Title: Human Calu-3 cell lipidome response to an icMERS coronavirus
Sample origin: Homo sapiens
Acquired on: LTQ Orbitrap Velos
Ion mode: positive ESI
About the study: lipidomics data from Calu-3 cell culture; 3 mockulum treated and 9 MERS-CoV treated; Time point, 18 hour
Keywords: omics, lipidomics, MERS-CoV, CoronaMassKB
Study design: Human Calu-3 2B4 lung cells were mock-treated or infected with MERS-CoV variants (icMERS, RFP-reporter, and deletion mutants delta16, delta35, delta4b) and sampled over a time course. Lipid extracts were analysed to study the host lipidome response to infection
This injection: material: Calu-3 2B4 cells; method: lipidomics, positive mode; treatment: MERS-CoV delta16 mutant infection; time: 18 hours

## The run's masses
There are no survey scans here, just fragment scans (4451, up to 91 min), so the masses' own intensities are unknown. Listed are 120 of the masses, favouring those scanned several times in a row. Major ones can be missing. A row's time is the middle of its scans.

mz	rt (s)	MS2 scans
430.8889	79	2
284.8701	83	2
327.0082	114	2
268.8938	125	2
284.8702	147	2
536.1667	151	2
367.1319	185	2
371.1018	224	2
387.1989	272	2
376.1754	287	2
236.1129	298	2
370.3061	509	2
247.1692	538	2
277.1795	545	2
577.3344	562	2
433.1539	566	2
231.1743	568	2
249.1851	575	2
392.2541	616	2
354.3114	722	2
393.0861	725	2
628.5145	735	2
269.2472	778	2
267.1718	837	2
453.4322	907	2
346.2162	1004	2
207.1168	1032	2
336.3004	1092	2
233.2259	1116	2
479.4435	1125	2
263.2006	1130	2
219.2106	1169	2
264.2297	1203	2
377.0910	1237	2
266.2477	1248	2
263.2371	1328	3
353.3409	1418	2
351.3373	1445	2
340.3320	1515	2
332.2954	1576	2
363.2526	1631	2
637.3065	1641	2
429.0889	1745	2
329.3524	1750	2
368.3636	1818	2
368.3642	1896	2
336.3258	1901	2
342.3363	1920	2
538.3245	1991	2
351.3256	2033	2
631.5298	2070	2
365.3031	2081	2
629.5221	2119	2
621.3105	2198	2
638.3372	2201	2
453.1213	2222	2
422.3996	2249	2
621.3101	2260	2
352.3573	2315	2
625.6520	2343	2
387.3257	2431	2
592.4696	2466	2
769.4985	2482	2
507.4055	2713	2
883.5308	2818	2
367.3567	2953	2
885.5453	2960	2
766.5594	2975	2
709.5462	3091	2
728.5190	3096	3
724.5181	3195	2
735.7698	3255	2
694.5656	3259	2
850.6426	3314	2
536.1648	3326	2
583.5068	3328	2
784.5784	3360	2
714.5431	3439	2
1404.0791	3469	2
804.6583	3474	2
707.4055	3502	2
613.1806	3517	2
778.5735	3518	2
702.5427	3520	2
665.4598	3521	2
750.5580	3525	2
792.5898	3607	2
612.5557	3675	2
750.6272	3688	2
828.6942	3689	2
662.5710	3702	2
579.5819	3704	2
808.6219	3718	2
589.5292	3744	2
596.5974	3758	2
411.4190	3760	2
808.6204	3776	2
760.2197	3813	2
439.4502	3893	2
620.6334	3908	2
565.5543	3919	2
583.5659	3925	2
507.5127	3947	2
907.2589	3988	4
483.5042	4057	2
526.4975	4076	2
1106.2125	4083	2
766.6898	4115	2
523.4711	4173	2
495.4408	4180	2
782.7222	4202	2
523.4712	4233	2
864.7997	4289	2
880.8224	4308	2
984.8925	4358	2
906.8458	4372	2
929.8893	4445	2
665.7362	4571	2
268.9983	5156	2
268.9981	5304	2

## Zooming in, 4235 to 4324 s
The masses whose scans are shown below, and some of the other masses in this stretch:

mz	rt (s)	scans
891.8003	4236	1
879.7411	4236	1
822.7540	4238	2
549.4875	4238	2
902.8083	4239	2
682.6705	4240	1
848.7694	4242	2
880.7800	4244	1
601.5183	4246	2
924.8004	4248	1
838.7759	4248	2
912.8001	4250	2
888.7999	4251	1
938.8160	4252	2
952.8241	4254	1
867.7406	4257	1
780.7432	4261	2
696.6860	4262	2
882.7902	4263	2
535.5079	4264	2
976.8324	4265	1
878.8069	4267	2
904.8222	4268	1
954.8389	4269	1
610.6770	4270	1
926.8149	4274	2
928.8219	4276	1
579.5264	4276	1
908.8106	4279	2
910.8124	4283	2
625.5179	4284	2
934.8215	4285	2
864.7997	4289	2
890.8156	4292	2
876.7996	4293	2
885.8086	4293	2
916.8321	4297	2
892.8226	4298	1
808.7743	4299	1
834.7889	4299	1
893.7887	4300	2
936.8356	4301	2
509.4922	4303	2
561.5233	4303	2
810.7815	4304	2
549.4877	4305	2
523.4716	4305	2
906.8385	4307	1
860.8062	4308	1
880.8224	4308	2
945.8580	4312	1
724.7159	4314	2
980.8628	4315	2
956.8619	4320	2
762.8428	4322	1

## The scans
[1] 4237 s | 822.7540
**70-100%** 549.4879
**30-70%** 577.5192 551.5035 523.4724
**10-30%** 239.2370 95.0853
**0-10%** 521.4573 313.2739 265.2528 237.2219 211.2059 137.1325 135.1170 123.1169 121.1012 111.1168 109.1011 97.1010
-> triacylglycerol; TG 48:1; C51H96O6; [M+NH4]+.
Peaks: m/z 577.5192 C37H69O4+ | m/z 551.5035 C35H67O4+ | m/z 549.4879 C35H65O4+ | m/z 523.4724 C33H63O4+ | m/z 521.4573 C33H61O4+ | m/z 313.2739 C19H37O3+ | m/z 265.2528 C18H33O+ | m/z 239.2370 C16H31O+ | m/z 237.2219 C16H29O+ | m/z 211.2059 C14H27O+ | m/z 137.1325 C10H17+ | m/z 135.1170 C10H15+ | m/z 123.1169 C9H15+ | m/z 121.1012 C9H13+ | m/z 109.1011 C8H13+ | m/z 97.1010 C7H13+ | m/z 95.0853 C7H11+

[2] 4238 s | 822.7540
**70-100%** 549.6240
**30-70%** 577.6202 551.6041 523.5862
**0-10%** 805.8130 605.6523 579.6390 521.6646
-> Best ion formula, uncertain: C51H100NO6+. A better scan would help confirm this.

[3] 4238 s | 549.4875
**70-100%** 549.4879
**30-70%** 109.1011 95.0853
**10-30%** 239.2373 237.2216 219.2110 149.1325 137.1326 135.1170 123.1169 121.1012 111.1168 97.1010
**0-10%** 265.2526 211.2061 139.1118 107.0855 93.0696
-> The ion is C35H65O4+. Class: Glycerolipids.
Peaks: m/z 549.4879 C35H65O4+ (precursor) | m/z 265.2526 C18H33O+ | m/z 239.2373 C16H31O+ | m/z 237.2216 C16H29O+ | m/z 219.2110 C16H27+ | m/z 211.2061 C14H27O+ | m/z 149.1325 C11H17+ | m/z 139.1118 C9H15O+ | m/z 137.1326 C10H17+ | m/z 135.1170 C10H15+ | m/z 123.1169 C9H15+ | m/z 121.1012 C9H13+ | m/z 111.1168 C8H15+ | m/z 109.1011 C8H13+ | m/z 107.0855 C8H11+ | m/z 97.1010 C7H13+ | m/z 95.0853 C7H11+ | m/z 93.0696 C7H9+

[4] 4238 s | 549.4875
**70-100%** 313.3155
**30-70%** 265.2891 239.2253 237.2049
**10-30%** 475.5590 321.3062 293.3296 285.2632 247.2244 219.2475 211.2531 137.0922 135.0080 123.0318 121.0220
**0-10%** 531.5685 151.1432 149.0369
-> The ion is C35H65O4+. A better scan would help confirm this.

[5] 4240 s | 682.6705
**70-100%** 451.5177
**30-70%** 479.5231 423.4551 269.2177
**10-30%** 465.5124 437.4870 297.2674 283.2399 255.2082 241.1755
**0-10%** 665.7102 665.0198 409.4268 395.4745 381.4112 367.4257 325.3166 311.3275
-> Best ion formula, uncertain: C43H88NO4+. Some main peaks are unassigned, so the spectrum may be mixed.

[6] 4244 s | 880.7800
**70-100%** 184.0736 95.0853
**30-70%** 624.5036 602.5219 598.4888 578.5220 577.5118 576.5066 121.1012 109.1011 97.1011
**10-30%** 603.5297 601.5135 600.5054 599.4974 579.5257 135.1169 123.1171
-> Fragments with one fitting formula: 135.1169 C10H15+, 123.1171 C9H15+, 121.1012 C9H13+, 109.1011 C8H13+, 97.1011 C7H13+, 95.0853 C7H11+.

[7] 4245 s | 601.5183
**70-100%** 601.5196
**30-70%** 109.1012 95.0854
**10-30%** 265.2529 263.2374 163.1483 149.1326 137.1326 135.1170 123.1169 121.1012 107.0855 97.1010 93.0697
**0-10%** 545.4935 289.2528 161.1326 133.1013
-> Best ion formula, uncertain: C39H69O4+.
Peaks: m/z 601.5196 C39H69O4+ (precursor) | m/z 545.4935 C36H65O3+ | m/z 289.2528 C20H33O+ | m/z 265.2529 C18H33O+ | m/z 263.2374 C18H31O+ | m/z 163.1483 C12H19+ | m/z 161.1326 C12H17+ | m/z 149.1326 C11H17+ | m/z 137.1326 C10H17+ | m/z 135.1170 C10H15+ | m/z 133.1013 C10H13+ | m/z 123.1169 C9H15+ | m/z 121.1012 C9H13+ | m/z 109.1012 C8H13+ | m/z 107.0855 C8H11+ | m/z 97.1010 C7H13+ | m/z 95.0854 C7H11+ | m/z 93.0697 C7H9+

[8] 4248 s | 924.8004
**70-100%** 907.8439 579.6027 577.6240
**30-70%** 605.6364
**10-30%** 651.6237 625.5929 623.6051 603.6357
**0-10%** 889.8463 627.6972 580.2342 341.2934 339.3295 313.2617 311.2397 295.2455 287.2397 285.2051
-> Best ion formula, uncertain: C59H106NO6+.

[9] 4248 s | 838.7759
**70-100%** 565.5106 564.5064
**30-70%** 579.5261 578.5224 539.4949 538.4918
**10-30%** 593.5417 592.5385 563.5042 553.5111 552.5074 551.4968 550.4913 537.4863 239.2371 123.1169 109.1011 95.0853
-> Best ion formula, uncertain: C52H102NO6+. The selected precursor is its M+2 isotope peak.

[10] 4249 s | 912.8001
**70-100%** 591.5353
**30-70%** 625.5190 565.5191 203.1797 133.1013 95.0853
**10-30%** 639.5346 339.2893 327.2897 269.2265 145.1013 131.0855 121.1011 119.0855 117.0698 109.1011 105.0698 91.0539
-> Lipid: TG 55:5 (C58H102O6, [M+NH4]+).
Peaks: m/z 639.5346 C42H71O4+ | m/z 625.5190 C41H69O4+ | m/z 591.5353 C38H71O4+ | m/z 565.5191 C36H69O4+ | m/z 339.2893 C21H39O3+ | m/z 327.2897 C20H39O3+ | m/z 269.2265 C20H29+ | m/z 203.1797 C15H23+ | m/z 145.1013 C11H13+ | m/z 133.1013 C10H13+ | m/z 131.0855 C10H11+ | m/z 121.1011 C9H13+ | m/z 119.0855 C9H11+ | m/z 117.0698 C9H9+ | m/z 109.1011 C8H13+ | m/z 105.0698 C8H9+ | m/z 95.0853 C7H11+ | m/z 91.0539 C7H7+

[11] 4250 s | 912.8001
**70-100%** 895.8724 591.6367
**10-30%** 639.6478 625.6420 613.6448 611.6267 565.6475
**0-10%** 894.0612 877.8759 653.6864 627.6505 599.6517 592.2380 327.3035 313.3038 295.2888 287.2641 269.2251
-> Best ion formula, uncertain: C58H106NO6+.

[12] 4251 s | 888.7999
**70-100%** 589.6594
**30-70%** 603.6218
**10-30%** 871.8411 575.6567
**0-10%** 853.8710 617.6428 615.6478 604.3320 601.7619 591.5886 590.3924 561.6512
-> The ion is C56H106NO6+. A better scan would help confirm this.

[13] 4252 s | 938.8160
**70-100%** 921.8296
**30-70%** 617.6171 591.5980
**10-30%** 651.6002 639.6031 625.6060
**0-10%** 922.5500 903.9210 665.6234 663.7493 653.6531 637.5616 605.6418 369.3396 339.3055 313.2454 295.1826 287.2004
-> Best ion formula, uncertain: C60H108NO6+.

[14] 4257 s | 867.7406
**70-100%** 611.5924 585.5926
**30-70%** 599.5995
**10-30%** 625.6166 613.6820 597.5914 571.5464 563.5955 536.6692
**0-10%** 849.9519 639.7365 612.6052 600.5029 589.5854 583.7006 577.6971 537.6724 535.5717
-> C54H100NaO6+; most likely C54H100O6 as [M+Na]+. No structure assigned. Class: Glycerolipids. A better scan would help confirm this.
Peaks: m/z 599.5995 C38H79O4+ | m/z 585.5926 C39H78NaO+ | m/z 571.5464 C39H71O2+

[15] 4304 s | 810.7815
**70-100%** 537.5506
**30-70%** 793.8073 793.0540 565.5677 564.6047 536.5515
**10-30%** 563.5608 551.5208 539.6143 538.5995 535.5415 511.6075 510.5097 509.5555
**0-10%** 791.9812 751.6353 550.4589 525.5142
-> Best ion formula, uncertain: C51H102NO5+. The selected precursor is its M+2 isotope peak.

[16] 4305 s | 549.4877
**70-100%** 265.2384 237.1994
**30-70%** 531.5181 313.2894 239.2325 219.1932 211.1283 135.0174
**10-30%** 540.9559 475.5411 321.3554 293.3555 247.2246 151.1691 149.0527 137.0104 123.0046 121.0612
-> The ion is C35H65O4+. A better scan would help confirm this.

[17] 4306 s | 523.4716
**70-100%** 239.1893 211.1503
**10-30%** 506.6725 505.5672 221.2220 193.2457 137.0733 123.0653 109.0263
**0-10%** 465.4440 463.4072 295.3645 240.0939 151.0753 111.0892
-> The ion is C33H63O4+. A better scan would help confirm this.

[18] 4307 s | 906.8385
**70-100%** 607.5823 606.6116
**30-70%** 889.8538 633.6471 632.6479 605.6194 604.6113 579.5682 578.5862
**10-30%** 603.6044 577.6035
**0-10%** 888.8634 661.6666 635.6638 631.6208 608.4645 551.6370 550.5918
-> Best ion formula, uncertain: C57H110NO6+. The selected precursor is its M+2 isotope peak.

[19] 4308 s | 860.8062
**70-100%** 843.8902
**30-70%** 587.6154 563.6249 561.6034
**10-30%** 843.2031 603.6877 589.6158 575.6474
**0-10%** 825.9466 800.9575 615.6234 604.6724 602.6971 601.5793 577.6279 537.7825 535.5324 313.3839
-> Best ion formula, uncertain: C55H106NO5+. A better scan would help confirm this.

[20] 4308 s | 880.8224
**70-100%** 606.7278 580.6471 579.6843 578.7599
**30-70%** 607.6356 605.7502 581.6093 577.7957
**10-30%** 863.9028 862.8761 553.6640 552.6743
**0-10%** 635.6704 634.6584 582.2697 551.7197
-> Best ion formula, uncertain: C55H108NO6+. The selected precursor is its M+2 isotope peak.

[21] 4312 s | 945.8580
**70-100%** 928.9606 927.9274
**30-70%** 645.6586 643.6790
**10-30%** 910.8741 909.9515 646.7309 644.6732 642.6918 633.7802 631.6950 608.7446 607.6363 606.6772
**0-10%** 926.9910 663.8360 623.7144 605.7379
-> Best ion formula, uncertain: C59H113N2O6+. Another ion of the same compound would help confirm this.

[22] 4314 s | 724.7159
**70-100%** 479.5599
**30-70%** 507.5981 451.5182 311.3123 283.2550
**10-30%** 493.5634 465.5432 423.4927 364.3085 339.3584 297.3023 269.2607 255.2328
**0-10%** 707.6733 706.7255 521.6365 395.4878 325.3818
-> Best ion formula, uncertain: C46H94NO4+. A better scan would help confirm this.

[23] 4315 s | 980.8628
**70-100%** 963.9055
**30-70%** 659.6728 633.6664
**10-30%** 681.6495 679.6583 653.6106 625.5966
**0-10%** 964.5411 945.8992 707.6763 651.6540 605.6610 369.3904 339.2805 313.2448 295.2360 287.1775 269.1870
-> Best ion formula, uncertain: C63H114NO6+.

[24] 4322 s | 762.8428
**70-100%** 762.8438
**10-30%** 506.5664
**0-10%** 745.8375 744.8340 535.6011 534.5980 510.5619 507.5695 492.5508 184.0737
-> Tentatively hexadecyl-hydroxy-dioctadecylazanium, CCCCCCCCCCCCCCCCCC[N+](O)(CCCCCCCCCCCCCCCC)CCCCCCCCCCCCCCCCCC or a related isomer (C52H108NO, [M]+).
Peaks: m/z 762.8438 C52H108NO+ (precursor) | m/z 744.8340 C52H106N+ | m/z 534.5980 C37H76N+ | m/z 510.5619 C34H72NO+ | m/z 506.5664 C35H72N+ | m/z 492.5508 C34H70N+

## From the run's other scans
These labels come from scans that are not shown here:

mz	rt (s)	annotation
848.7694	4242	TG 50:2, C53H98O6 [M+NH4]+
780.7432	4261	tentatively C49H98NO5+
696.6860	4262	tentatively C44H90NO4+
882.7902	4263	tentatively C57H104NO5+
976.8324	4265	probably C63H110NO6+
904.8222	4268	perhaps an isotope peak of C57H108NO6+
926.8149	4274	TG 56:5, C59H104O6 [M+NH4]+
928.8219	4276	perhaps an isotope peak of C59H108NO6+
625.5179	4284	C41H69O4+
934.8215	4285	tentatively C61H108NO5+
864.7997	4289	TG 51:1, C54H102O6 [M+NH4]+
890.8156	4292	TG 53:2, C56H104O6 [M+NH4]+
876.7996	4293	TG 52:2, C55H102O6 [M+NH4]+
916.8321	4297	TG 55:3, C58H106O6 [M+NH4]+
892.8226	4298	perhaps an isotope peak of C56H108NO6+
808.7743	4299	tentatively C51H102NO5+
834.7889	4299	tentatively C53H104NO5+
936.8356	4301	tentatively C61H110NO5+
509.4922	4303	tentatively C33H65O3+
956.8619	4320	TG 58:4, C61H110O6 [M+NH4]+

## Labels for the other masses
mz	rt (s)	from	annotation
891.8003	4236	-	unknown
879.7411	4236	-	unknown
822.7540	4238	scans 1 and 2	TG 48:1, C51H96O6 [M+NH4]+
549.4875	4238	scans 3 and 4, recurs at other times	C35H65O4+ (perhaps background, or a peak's tail)
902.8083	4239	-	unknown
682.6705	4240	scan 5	tentatively C43H88NO4+ (the spectrum may be mixed)
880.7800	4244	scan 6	unknown
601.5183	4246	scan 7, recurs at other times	tentatively C39H69O4+ (perhaps background, or a peak's tail)
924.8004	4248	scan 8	tentatively C59H106NO6+
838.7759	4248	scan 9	perhaps an isotope peak of C52H102NO6+
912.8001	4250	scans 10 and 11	TG 55:5, C58H102O6 [M+NH4]+
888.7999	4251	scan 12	probably C56H106NO6+
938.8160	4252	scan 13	tentatively C60H108NO6+
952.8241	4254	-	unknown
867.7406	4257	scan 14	probably C54H100O6 [M+Na]+
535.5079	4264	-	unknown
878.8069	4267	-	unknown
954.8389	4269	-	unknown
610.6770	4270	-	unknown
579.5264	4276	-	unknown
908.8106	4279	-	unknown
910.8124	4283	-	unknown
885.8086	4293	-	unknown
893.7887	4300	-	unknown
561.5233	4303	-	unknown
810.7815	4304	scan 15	perhaps an isotope peak of C51H102NO5+
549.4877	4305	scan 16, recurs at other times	probably C35H65O4+ (perhaps background, or a peak's tail)
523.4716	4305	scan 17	probably C33H63O4+
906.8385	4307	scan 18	perhaps an isotope peak of C57H110NO6+
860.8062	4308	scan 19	tentatively C55H106NO5+
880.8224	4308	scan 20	perhaps an isotope peak of C55H108NO6+
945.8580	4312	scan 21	tentatively C59H113N2O6+
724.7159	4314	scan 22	tentatively C46H94NO4+
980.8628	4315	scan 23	tentatively C63H114NO6+
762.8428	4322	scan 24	tentatively hexadecyl-hydroxy-dioctadecylazanium or an isomer, C52H108NO [M]+, usually a lab contaminant